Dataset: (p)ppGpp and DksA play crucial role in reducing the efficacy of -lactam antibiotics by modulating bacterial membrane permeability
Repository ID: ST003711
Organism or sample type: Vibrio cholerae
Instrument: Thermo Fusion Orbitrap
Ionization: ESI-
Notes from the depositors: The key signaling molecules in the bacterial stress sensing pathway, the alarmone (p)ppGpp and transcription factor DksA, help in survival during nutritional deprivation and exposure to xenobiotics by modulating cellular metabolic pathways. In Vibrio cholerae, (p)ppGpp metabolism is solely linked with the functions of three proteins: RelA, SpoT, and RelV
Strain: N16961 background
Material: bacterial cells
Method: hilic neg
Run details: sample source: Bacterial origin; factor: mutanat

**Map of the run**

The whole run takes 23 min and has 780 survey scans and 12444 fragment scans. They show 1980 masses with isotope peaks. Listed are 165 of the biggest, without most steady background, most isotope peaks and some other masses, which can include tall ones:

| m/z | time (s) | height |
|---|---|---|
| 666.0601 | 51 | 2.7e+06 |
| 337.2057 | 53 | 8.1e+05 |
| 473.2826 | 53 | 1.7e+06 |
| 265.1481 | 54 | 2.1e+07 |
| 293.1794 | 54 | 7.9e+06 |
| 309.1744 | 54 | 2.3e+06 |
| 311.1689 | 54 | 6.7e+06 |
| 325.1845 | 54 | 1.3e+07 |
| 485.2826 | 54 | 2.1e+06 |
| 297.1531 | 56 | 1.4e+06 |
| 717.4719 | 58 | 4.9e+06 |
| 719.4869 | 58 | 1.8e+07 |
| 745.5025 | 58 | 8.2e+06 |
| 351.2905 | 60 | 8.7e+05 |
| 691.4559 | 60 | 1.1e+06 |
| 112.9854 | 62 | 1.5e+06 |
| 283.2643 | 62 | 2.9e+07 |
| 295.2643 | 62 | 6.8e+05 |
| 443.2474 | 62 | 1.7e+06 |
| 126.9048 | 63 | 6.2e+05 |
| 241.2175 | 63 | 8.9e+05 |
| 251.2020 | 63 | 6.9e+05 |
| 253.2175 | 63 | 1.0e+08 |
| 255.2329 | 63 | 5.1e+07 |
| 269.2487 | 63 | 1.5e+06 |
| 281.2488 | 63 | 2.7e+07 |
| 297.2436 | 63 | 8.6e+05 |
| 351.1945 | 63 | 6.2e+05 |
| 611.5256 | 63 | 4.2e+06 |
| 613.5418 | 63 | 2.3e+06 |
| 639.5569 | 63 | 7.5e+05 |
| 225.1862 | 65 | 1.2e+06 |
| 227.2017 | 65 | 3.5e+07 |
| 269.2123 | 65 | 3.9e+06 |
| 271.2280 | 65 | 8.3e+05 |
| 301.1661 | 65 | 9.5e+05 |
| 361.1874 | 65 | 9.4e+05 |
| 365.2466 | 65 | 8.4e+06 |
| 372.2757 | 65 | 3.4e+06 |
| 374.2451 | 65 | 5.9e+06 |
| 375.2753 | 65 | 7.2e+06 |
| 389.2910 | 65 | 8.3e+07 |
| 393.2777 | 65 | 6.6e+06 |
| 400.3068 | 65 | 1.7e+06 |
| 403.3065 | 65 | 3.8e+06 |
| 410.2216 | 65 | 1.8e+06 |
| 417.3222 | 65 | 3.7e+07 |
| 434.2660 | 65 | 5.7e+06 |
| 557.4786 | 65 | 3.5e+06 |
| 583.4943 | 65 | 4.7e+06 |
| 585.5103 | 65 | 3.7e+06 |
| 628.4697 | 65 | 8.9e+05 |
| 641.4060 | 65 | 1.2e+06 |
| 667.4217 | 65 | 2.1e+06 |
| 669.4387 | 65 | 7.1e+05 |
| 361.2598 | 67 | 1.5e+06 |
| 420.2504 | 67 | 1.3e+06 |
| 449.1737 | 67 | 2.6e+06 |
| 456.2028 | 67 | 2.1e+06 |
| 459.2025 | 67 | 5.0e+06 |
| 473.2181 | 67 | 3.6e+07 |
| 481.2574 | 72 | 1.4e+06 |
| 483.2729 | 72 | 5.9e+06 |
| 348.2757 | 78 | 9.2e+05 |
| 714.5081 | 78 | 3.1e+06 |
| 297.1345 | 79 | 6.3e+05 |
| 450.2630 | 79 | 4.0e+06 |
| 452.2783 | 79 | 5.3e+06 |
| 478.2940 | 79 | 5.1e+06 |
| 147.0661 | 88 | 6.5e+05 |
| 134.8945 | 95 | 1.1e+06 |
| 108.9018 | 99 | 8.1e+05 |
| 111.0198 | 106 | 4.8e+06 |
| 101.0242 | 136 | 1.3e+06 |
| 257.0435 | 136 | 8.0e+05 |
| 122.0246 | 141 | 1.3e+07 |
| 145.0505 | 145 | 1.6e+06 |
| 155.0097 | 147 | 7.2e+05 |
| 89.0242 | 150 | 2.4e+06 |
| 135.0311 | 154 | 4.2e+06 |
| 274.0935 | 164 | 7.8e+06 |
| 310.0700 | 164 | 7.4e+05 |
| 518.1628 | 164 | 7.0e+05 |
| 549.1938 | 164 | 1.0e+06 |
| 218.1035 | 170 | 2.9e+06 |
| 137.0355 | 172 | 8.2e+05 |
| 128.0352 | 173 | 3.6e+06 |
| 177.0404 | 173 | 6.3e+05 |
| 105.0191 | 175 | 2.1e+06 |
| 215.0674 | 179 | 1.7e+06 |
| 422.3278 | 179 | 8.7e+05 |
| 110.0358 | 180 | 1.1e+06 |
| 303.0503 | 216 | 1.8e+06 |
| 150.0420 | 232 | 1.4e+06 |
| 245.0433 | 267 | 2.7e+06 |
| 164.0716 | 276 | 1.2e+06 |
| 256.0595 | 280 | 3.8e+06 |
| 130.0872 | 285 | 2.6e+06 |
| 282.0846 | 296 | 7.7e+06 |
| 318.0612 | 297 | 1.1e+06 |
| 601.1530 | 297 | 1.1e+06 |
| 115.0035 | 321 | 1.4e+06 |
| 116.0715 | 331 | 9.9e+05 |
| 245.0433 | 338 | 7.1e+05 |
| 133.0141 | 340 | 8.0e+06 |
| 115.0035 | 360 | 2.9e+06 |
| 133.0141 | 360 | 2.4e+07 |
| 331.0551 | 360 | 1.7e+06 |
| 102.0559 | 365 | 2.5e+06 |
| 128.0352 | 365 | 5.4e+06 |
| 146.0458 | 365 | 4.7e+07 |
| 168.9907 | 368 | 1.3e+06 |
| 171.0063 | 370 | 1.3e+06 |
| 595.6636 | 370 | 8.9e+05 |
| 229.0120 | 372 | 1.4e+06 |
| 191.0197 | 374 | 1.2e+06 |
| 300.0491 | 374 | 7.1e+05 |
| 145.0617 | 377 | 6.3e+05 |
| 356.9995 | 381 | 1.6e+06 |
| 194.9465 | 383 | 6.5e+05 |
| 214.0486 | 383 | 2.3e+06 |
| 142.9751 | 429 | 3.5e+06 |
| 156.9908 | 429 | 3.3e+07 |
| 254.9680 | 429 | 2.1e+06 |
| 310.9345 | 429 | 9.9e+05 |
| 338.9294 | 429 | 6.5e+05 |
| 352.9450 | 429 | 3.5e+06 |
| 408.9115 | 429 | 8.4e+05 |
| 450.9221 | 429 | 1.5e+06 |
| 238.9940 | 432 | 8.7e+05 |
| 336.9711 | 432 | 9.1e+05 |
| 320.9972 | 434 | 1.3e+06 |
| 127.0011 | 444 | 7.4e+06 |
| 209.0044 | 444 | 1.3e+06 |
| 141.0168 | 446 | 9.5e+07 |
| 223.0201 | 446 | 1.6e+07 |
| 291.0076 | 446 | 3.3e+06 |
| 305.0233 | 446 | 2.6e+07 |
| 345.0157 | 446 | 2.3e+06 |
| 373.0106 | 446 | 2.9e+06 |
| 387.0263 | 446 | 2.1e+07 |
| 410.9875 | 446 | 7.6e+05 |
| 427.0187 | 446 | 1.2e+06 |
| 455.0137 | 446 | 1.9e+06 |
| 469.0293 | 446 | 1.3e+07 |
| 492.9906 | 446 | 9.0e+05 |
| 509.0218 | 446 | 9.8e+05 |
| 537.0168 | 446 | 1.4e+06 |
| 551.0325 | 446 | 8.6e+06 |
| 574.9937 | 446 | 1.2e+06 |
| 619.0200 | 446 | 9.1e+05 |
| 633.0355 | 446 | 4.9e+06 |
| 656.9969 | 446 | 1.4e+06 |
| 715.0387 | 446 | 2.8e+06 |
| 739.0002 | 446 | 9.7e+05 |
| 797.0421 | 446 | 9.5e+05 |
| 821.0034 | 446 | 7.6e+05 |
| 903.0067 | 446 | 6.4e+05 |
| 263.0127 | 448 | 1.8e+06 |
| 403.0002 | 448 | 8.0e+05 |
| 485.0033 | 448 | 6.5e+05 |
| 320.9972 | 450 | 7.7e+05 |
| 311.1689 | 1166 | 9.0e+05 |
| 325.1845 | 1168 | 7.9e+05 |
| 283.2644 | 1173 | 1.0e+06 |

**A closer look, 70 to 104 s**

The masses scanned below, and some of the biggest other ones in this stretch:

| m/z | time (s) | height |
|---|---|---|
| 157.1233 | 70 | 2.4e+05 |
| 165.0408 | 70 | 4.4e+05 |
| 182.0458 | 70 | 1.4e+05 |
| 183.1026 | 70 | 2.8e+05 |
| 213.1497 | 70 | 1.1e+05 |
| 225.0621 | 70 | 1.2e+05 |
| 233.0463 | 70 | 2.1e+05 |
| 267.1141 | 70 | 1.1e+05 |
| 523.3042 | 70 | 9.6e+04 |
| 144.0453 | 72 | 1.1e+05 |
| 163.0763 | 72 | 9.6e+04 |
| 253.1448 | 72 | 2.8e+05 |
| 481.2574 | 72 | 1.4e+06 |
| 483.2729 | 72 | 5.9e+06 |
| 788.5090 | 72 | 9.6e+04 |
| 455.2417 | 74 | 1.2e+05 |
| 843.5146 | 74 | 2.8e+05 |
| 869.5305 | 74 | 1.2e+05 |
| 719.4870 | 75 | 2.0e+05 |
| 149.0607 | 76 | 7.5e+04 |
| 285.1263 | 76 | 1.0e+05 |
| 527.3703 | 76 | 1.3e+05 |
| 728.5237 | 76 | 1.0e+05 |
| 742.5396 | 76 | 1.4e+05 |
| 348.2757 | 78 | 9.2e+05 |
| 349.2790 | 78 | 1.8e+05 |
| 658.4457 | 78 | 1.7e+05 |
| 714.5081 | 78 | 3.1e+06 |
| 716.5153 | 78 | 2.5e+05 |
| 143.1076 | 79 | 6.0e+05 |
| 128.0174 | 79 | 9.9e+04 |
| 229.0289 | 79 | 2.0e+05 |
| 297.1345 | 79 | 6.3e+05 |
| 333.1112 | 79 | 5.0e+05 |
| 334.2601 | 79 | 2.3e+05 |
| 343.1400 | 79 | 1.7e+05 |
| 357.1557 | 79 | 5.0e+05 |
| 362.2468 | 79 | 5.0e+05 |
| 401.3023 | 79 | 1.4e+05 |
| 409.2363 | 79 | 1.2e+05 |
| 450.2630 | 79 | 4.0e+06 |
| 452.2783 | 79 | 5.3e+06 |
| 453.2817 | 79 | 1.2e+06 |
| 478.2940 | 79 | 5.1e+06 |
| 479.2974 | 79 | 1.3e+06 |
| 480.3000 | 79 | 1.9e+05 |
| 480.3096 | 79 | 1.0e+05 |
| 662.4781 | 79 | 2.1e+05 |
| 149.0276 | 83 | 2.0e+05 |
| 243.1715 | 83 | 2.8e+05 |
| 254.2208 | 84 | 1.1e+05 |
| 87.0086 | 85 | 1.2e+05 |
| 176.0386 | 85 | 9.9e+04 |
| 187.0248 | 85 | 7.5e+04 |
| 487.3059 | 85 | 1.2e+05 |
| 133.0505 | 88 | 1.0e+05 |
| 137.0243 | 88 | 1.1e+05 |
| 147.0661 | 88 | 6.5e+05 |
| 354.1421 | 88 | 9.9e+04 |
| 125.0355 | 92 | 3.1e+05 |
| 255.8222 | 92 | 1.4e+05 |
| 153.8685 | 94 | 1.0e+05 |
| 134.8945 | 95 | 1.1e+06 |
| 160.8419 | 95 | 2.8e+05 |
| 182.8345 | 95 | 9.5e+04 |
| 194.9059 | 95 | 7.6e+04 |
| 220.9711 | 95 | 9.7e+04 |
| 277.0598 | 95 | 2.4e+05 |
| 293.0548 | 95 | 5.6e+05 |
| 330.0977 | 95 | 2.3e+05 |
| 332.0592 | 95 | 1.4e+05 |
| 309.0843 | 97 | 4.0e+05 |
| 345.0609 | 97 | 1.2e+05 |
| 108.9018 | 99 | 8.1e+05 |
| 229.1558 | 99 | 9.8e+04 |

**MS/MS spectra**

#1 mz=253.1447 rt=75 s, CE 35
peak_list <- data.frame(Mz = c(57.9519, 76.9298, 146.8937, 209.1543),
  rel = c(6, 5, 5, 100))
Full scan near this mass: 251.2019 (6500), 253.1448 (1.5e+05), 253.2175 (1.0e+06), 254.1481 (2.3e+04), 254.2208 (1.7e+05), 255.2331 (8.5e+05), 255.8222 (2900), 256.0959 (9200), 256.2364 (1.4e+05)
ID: Ion formula C14H21O4-; adduct and structure open.
Chance of each structure for C14H22O4 [M-H]-:
C=C1C(=O)OC(CCCCCCCC)C1C(=O)O (0.12)
not listed (0.88)
Peak assignments:
209.1543 = C13H21O2- (loss of CO2)

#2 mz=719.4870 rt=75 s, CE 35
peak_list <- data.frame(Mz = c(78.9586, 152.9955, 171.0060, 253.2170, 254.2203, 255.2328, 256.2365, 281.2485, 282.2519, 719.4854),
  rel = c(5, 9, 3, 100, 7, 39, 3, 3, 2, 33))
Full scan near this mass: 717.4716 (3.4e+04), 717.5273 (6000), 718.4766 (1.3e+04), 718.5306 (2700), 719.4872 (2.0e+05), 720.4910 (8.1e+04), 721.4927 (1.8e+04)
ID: Level 3: PG 16:0_16:1 | C38H73O10P | [M-H]-.
Peak assignments:
78.9586 = O3P-
152.9955 = C3H6O5P-
253.2170 = C16H29O2-
255.2328 = C16H31O2-
719.4854 = precursor

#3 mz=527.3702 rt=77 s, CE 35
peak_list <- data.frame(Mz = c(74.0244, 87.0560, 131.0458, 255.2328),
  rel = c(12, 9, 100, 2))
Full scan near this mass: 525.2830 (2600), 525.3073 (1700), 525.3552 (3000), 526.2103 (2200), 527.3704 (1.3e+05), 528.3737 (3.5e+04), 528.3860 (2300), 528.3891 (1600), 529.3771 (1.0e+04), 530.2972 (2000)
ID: Tentative composition C28H51N2O7-.
Chance of each structure for C28H52N2O7 [M-H]-:
CCCCCCCCCC(=O)OC(CCCCCC)CCCCCC(=O)NCC(=O)NC(CO)C(=O)O (0.09)
CCCCCCCCCCC(=O)OC(CCCCC)CCCCCC(=O)NCC(=O)NC(CO)C(=O)O (0.07)
CCCCCCCCCCCCC(=O)OC(CCC)CCCCCC(=O)NCC(=O)NC(CO)C(=O)O (0.04)
CCCCCCCCCCCC(=O)OC(CCCC)CCCCCC(=O)NCC(=O)NC(CO)C(=O)O (0.04)
not listed (0.76)
Peak assignments:
74.0244 = C2H4NO2-
87.0560 = C3H7N2O-
131.0458 = C4H7N2O3-

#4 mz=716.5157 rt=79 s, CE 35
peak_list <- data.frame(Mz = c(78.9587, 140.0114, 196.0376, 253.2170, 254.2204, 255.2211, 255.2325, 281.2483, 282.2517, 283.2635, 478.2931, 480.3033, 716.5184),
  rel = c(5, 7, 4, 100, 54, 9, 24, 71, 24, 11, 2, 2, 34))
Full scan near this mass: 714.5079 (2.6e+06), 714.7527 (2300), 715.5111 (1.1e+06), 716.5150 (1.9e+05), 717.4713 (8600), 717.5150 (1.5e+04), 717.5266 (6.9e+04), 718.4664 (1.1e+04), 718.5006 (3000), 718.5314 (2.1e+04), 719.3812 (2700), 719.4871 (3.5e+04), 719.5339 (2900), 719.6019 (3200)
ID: A weak lead: PE 34:2, C39H74NO8P, [M-H]-. What was isolated is the M+2 isotope of that ion.

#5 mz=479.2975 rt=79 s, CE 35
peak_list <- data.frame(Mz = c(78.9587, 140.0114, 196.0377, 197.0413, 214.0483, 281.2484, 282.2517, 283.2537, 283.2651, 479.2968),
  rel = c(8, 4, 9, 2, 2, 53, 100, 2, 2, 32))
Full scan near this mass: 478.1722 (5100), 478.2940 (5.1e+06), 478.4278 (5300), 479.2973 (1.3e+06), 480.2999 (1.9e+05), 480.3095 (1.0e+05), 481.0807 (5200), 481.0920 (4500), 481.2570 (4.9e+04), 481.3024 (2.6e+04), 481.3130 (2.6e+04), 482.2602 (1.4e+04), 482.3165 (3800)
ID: Ion formula C23H45NO7P-; adduct and structure open. What was isolated is the M+1 isotope of that ion.

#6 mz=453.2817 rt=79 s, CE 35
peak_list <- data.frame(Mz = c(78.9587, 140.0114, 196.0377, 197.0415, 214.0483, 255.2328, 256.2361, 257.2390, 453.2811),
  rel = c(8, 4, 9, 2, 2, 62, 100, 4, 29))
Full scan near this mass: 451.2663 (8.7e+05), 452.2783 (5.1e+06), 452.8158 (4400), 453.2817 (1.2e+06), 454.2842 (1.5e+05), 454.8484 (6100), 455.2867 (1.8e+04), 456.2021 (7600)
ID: Ion formula C21H43NO7P-; adduct and structure open. What was isolated is the M+1 isotope of that ion.

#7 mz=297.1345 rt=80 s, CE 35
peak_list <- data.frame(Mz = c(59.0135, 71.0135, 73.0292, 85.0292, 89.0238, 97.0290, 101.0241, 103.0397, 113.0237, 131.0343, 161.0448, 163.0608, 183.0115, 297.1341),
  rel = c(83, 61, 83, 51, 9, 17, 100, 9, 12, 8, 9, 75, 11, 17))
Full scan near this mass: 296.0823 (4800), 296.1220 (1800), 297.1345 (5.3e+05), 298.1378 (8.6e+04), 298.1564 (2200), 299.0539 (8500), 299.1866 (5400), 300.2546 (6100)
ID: Ion formula C15H21O6-; adduct and structure open.
Peak assignments:
59.0135 = C2H3O2-
71.0135 = C3H3O2-
73.0292 = C3H5O2-
85.0292 = C4H5O2-
89.0238 = C3H5O3-
97.0290 = C5H5O2-
101.0241 = C4H5O3- (loss of C11H16O3)
103.0397 = C4H7O3- (loss of C11H14O3)
113.0237 = C5H5O3- (loss of C10H16O3)
131.0343 = C5H7O4- (loss of C10H14O2)
161.0448 = C6H9O5- (loss of C9H12O)
163.0608 = C6H11O5- (loss of C9H10O)
297.1341 = precursor

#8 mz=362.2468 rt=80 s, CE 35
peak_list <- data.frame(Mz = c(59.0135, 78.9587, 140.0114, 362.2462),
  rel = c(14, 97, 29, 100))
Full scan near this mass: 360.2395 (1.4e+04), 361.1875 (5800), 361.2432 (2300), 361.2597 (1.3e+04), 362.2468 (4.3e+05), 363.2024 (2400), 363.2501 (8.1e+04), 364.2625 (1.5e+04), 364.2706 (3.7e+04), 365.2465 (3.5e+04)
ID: Ion formula C18H37NO4P-; adduct and structure open.
Peak assignments:
78.9587 = O3P-
140.0114 = C2H7NO4P-
362.2462 = precursor

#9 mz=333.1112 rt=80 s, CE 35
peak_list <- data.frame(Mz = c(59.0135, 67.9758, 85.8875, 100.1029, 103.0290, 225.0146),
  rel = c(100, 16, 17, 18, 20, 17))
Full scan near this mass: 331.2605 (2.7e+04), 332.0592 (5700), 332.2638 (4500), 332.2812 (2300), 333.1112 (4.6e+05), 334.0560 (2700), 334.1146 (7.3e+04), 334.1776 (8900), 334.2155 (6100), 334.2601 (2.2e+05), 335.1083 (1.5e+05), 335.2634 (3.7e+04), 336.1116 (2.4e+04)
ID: Appears at about the same time as scan 7, and together they fit one molecule, C15H22O6, as [M-H]- there and [M+Cl]- here. So this ion is probably C15H22ClO6-.
Peak assignments:
59.0135 = C2H3O2-

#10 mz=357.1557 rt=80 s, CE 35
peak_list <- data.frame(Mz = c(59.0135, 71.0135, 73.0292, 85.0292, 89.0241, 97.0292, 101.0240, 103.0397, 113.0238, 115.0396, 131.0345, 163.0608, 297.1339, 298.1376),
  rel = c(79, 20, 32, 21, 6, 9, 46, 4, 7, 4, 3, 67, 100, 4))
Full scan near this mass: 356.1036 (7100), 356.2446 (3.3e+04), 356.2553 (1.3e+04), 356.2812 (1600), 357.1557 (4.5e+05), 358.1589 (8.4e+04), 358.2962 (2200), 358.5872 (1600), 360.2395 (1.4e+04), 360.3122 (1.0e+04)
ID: Ion formula C17H25O8-; adduct and structure open.
Peak assignments:
59.0135 = C2H3O2-
71.0135 = C3H3O2-
73.0292 = C3H5O2-
85.0292 = C4H5O2-
89.0241 = C3H5O3-
97.0292 = C5H5O2-
101.0240 = C4H5O3-
103.0397 = C4H7O3-
113.0238 = C5H5O3-
115.0396 = C5H7O3-
163.0608 = C6H11O5- (loss of C11H14O3)
297.1339 = C15H21O6- (loss of C2H4O2)

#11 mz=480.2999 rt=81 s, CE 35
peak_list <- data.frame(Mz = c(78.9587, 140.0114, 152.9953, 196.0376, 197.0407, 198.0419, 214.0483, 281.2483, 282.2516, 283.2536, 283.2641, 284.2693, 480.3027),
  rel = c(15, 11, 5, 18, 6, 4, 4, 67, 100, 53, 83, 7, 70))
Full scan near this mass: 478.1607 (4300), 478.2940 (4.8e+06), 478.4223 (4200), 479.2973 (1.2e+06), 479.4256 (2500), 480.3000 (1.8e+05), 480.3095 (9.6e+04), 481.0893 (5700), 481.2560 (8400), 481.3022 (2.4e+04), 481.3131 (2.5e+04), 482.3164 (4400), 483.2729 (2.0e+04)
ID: Tentative composition C23H45NO7P-. What was isolated is the M+2 isotope of that ion.

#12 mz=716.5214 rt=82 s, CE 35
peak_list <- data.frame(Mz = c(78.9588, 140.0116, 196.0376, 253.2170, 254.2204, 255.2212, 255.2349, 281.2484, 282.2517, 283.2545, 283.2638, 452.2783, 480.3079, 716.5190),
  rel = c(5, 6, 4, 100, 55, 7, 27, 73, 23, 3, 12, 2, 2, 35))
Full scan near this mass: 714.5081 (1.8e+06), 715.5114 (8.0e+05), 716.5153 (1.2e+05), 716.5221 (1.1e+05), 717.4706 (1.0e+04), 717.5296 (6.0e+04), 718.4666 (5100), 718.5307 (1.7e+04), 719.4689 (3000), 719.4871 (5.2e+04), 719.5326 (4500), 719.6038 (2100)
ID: Level 3: PE 16:1_18:0 | C39H76NO8P | [M-H]-.
Peak assignments:
78.9588 = O3P-
140.0116 = C2H7NO4P-
253.2170 = C16H29O2-
281.2484 = C18H33O2-
283.2638 = C18H35O2-
716.5190 = precursor

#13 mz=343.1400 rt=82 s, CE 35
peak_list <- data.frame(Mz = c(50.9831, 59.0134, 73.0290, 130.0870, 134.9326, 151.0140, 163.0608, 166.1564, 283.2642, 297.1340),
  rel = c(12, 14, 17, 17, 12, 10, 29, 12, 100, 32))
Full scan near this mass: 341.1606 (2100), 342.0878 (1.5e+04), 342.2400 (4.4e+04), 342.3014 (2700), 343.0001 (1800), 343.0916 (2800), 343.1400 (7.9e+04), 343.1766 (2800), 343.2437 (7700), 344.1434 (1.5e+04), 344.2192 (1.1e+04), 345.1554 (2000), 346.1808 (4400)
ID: Appears at about the same time as scan 9, and together they fit one molecule, C15H22O6, as [M+Cl]- there and [M+HCOO]- here. So this ion is probably C16H23O8-.

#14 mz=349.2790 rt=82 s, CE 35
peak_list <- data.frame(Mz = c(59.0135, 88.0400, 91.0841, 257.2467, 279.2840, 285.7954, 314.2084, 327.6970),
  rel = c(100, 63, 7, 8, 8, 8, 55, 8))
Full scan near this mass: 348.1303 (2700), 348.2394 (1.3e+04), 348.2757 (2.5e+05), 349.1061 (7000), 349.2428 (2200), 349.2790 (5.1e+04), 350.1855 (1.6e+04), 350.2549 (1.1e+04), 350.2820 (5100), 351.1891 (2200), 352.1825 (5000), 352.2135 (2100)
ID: Tentative composition C18H38NO5-. What was isolated is the M+1 isotope of that ion.

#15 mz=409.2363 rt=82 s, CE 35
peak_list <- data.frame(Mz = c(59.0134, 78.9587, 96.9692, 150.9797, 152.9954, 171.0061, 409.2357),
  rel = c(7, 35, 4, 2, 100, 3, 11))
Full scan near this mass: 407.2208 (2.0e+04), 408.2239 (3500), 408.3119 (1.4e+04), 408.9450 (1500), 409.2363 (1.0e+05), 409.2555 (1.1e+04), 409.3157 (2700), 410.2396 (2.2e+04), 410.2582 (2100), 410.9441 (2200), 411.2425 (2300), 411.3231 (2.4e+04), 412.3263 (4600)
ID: Likely the lipid LPA 16:0 (C19H39O7P, [M-H]-).
Peak assignments:
59.0134 = C2H3O2-
78.9587 = O3P-
152.9954 = C3H6O5P-
409.2357 = precursor

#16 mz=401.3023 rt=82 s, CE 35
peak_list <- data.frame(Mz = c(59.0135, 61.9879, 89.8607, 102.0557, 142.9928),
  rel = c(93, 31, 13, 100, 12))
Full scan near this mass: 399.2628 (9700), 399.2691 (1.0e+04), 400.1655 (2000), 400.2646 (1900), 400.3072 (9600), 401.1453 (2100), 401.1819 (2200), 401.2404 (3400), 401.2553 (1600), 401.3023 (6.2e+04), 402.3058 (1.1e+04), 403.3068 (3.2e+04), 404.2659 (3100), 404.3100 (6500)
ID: Candidate ion formulas, none certain: C21H41N2O5- 0.81. Under C21H41N2O5-: assigned ions: 102.0557 C4H8NO2-, 59.0135 C2H3O2-. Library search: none.

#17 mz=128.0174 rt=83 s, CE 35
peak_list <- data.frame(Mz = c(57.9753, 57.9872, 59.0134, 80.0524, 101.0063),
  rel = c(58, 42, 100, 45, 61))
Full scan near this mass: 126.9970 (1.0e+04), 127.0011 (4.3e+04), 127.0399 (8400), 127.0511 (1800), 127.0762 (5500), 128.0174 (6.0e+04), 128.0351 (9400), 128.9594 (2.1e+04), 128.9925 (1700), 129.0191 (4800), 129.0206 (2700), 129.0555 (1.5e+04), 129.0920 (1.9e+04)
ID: Ion C5H6NOS-, likely [M-H]- of C5H7NOS; structure open. A better scan would help confirm this.
Peak assignments:
57.9753 = CNS- (loss of C4H6O)
101.0063 = C4H5OS- (loss of HCN)

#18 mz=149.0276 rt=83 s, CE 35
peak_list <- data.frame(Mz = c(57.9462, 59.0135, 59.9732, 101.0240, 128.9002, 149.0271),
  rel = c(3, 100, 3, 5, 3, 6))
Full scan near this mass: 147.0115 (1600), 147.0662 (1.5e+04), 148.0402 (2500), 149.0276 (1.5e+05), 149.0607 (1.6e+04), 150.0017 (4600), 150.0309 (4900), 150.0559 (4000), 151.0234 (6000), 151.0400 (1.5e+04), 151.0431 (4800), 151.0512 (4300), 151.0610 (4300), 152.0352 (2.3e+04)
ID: Ion C5H9O3S-, likely [M-H]- of C5H10O3S; structure open.
Peak assignments:
59.0135 = C2H3O2- (loss of C3H6OS)
101.0240 = C4H5O3- (loss of CH4S)
149.0271 = precursor

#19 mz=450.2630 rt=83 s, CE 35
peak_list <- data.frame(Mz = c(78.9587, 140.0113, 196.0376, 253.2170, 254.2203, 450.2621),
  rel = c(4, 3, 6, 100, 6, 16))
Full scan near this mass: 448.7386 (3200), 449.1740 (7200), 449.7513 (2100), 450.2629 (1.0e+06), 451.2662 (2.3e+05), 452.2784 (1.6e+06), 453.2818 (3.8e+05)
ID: lysophosphatidylethanolamine; LPE 16:1; C21H42NO7P; [M-H]-.
Peak assignments:
78.9587 = O3P-
196.0376 = C5H11NO5P-
253.2170 = C16H29O2- (loss of C5H12NO5P)
450.2621 = precursor

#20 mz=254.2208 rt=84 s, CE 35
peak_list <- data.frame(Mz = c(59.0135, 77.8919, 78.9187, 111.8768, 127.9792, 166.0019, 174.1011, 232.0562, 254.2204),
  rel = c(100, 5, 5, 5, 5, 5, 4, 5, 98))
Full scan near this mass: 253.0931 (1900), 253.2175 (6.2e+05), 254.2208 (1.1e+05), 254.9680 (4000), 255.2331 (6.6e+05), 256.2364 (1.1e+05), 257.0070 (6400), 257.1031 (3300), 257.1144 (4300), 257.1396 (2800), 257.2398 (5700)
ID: Tentative composition C16H29O2-. What was isolated is the M+1 isotope of that ion.

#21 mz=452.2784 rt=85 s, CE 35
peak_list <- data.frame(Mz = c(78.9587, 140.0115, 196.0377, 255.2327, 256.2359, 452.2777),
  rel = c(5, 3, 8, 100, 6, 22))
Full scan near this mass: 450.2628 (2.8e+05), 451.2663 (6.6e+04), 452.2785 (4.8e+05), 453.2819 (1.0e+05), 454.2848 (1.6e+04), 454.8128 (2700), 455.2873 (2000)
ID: Fragments are those of a lysophosphatidylethanolamine. Mass fits LPE 16:0, C21H44NO7P, as [M-H]-.
Peak assignments:
78.9587 = O3P-
196.0377 = C5H11NO5P-
255.2327 = C16H31O2- (loss of C5H12NO5P)
452.2777 = precursor

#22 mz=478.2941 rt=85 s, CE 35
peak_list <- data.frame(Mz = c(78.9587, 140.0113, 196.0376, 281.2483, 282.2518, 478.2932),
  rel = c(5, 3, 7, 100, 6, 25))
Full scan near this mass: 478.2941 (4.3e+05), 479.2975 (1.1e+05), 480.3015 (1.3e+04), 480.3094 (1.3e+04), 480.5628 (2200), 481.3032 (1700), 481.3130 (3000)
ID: lysophosphatidylethanolamine; LPE 18:1; C23H46NO7P; [M-H]-.
Peak assignments:
78.9587 = O3P-
196.0376 = C5H11NO5P-
281.2483 = C18H33O2- (loss of C5H12NO5P)
478.2932 = precursor

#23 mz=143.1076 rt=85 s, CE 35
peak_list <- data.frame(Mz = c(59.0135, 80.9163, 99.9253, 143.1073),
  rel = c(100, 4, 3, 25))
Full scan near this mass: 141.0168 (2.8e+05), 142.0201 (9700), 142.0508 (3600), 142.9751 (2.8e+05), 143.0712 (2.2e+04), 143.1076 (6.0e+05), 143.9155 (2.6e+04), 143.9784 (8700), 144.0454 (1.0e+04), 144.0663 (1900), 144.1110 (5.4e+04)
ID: Ion C8H15O2-, likely [M-H]- of C8H16O2; structure open.
Chance of each structure for C8H16O2 [M-H]-:
Hexyl acetate, CCCCCCOC(C)=O (0.09)
octanoate, CCCCCCCC(=O)O (0.09)
not listed (0.82)
Peak assignments:
59.0135 = C2H3O2- (loss of C6H12)
143.1073 = precursor

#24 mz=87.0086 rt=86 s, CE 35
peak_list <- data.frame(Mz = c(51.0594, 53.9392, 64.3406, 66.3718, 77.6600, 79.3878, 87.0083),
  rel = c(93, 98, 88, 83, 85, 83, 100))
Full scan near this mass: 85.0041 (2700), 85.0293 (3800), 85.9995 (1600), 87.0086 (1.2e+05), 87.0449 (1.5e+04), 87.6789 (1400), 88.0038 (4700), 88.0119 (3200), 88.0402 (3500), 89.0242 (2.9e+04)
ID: Tentative composition C3H3O3-. May be an in-source fragment. Much of the strong signal is not assigned to this ion.

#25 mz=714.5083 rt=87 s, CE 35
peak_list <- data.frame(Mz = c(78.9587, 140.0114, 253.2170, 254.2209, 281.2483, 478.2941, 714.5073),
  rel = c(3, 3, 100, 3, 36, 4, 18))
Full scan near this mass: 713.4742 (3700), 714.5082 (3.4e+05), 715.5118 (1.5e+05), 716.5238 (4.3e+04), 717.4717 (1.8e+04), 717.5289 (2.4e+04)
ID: [M-H]- of PE 16:1_18:1, C39H74NO8P (rule-based lipid annotation). Chain lengths come from the fragments; sn-positions and double-bond positions are open.
Peak assignments:
253.2170 = C16H29O2-
281.2483 = C18H33O2-
714.5073 = precursor

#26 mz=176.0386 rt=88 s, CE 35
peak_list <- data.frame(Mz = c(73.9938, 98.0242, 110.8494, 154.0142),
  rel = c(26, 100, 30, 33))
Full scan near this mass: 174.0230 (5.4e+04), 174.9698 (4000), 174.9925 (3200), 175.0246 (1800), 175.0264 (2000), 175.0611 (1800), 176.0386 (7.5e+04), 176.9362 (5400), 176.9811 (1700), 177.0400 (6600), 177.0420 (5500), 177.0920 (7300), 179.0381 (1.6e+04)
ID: Ion C6H10NO3S-, likely [M-H]- of C6H11NO3S; structure open.
Chance of each structure for C6H11NO3S [M-H]-:
N-formyl-l-methionine, CSCCC(NC=O)C(=O)O (0.32)
COC(=O)C(CS)NC(C)=O (0.04)
not listed (0.64)
Peak assignments:
98.0242 = C4H4NO2- (loss of C2H6OS)

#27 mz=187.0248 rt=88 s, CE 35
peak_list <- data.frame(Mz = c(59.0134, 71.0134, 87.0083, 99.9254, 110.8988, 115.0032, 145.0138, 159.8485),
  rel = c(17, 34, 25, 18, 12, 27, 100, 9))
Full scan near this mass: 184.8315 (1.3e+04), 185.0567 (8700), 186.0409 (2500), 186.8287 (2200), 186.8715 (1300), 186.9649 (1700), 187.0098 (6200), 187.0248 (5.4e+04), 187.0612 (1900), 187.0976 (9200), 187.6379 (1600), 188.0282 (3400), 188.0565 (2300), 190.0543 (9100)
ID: Ion formula C7H7O6-; adduct and structure open.
Peak assignments:
59.0134 = C2H3O2- (loss of C5H4O4)
71.0134 = C3H3O2- (loss of C4H4O4)
87.0083 = C3H3O3- (loss of C4H4O3)
115.0032 = C4H3O4- (loss of C3H4O2)
145.0138 = C5H5O5- (loss of C2H2O)

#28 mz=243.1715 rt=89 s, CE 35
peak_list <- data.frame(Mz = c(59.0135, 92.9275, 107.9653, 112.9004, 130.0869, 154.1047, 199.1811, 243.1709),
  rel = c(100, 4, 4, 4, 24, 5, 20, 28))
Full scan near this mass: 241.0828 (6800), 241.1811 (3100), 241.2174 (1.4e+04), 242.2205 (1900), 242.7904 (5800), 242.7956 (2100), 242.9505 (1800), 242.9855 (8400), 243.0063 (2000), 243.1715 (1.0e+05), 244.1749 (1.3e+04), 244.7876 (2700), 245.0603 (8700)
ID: Ion C12H23N2O3-, likely [M-H]- of C12H24N2O3; structure open.
Peak assignments:
59.0135 = C2H3O2- (loss of C10H20N2O)
130.0869 = C6H12NO2- (loss of C6H11NO)
199.1811 = C11H23N2O- (loss of CO2)
243.1709 = precursor

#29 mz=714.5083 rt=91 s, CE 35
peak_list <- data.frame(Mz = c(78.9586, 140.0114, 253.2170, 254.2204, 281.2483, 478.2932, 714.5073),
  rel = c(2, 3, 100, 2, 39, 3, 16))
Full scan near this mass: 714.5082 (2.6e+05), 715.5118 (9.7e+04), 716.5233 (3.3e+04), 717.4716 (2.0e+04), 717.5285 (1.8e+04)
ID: Fragments are those of a phosphatidylethanolamine. Mass fits PE 16:1_18:1, C39H74NO8P, as [M-H]-.
Peak assignments:
253.2170 = C16H29O2-
281.2483 = C18H33O2-
714.5073 = precursor

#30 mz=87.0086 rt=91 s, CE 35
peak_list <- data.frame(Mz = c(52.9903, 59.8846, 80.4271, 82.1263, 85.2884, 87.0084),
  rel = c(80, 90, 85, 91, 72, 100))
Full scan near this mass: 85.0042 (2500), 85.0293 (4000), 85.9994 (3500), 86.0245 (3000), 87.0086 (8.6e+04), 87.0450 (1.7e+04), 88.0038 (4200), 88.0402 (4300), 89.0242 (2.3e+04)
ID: Tentative composition C3H3O3-. May be an in-source fragment. Much of the strong signal is not assigned to this ion.

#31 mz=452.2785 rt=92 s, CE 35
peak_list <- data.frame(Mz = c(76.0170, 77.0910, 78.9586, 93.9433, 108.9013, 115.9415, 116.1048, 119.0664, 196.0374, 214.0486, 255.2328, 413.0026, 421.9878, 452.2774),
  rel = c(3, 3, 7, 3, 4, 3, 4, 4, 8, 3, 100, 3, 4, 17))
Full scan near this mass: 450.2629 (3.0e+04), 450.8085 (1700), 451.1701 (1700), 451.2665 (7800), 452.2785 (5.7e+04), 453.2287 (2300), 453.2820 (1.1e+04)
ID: lysophosphatidylethanolamine; LPE 16:0; C21H44NO7P; [M-H]-.
Peak assignments:
78.9586 = O3P-
196.0374 = C5H11NO5P-
255.2328 = C16H31O2- (loss of C5H12NO5P)
452.2774 = precursor

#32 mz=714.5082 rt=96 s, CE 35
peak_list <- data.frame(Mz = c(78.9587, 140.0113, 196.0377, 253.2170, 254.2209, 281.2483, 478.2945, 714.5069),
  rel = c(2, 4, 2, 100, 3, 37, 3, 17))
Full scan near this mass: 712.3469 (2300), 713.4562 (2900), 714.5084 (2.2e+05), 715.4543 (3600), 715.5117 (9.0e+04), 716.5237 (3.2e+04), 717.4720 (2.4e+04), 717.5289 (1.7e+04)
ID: phosphatidylethanolamine; PE 16:1_18:1; C39H74NO8P; [M-H]-.
Peak assignments:
253.2170 = C16H29O2-
281.2483 = C18H33O2-
714.5069 = precursor

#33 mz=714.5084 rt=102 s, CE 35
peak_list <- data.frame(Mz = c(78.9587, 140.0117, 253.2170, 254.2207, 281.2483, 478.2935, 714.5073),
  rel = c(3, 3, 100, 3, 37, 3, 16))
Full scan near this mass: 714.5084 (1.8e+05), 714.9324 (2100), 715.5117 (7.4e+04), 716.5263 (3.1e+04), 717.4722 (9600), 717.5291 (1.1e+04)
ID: Lipid: PE 16:1_18:1 (C39H74NO8P, [M-H]-).
Peak assignments:
253.2170 = C16H29O2-
281.2483 = C18H33O2-
714.5073 = precursor

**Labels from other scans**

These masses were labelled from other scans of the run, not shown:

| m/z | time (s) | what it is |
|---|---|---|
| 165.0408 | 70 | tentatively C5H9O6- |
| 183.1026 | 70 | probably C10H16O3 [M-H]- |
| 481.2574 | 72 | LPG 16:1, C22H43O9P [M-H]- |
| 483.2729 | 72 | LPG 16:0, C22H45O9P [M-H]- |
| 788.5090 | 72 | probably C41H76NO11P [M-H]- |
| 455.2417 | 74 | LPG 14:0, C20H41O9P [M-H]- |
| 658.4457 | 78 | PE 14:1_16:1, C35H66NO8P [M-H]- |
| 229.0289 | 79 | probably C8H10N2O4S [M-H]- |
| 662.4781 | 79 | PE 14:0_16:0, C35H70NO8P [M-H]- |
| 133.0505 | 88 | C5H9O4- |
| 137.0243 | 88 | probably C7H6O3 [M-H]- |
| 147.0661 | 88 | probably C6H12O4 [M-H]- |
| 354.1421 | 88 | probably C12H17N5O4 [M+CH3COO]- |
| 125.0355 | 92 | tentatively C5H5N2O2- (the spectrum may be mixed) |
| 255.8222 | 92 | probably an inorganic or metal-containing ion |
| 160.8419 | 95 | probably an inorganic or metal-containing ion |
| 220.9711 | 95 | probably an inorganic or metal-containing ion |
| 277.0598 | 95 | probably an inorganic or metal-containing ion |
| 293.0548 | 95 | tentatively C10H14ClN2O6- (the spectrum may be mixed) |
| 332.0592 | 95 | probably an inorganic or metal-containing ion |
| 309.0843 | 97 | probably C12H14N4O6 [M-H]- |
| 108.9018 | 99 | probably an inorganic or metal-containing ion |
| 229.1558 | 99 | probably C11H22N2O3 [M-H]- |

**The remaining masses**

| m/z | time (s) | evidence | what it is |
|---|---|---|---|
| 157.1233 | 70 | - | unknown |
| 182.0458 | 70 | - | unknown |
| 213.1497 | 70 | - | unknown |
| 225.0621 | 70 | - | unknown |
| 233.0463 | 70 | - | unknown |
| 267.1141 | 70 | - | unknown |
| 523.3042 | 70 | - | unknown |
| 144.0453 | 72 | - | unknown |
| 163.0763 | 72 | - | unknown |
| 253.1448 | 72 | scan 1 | C14H21O4- |
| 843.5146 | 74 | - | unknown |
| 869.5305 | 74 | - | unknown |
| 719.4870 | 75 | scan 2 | PG 16:0_16:1 or its isomer BMP, C38H73O10P [M-H]- |
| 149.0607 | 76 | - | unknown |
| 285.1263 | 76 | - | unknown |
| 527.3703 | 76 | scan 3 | tentatively C28H51N2O7- |
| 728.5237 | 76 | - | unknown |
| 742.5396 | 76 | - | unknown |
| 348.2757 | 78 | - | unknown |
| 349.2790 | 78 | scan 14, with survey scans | probably an isotope peak of 348.2757 |
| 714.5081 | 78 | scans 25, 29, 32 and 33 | PE 16:1_18:1, C39H74NO8P [M-H]- |
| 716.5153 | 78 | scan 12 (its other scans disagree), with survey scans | probably an isotope peak of 714.5081, and not the ion that its scan alone suggests |
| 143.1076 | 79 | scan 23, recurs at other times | probably C8H16O2 [M-H]- (perhaps background, or a peak's tail) |
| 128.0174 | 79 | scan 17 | probably C5H7NOS [M-H]- |
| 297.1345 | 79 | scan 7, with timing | probably [M-H]- of the molecule that gives 333.1112 (C15H22O6) |
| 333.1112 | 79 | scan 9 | probably C15H22O6 [M+Cl]- |
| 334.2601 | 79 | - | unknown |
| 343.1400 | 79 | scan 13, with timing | probably [M+HCOO]- of the molecule that gives 333.1112 (C15H22O6) |
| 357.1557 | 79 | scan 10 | C17H25O8- |
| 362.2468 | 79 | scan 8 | C18H37NO4P- |
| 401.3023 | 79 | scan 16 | unknown |
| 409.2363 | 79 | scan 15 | likely LPA 16:0, C19H39O7P [M-H]- |
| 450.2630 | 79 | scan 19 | LPE 16:1, C21H42NO7P [M-H]- |
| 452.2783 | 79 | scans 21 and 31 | LPE 16:0, C21H44NO7P [M-H]- |
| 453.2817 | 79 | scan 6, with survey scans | probably an isotope peak of 452.2783 |
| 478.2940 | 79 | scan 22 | LPE 18:1, C23H46NO7P [M-H]- |
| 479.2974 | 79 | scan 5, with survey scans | probably an isotope peak of 478.2940 |
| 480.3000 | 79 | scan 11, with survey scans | probably an isotope peak of 478.2940 |
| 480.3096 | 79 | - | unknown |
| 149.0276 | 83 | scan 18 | probably C5H10O3S [M-H]- |
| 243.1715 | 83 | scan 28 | probably C12H24N2O3 [M-H]- |
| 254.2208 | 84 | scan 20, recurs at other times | perhaps an isotope peak of C16H29O2- (perhaps background, or a peak's tail) |
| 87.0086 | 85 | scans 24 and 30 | tentatively C3H3O3- (the spectrum may be mixed) |
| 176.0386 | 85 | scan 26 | probably C6H11NO3S [M-H]- |
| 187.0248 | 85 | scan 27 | C7H7O6- |
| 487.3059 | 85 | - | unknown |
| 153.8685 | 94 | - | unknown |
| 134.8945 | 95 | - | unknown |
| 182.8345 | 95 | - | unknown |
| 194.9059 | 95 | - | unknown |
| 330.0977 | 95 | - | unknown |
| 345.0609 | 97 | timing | probably [M+Cl]- of the molecule that gives 309.0843 (C12H14N4O6) |

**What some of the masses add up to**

- At 79 s, 3 masses probably come from one molecule, C15H22O6: 333.1112 [M+Cl]-, 297.1345 [M-H]- and 343.1400 [M+HCOO]-.
- At 97 s, 2 masses probably come from one molecule, C12H14N4O6: 309.0843 [M-H]- and 345.0609 [M+Cl]-.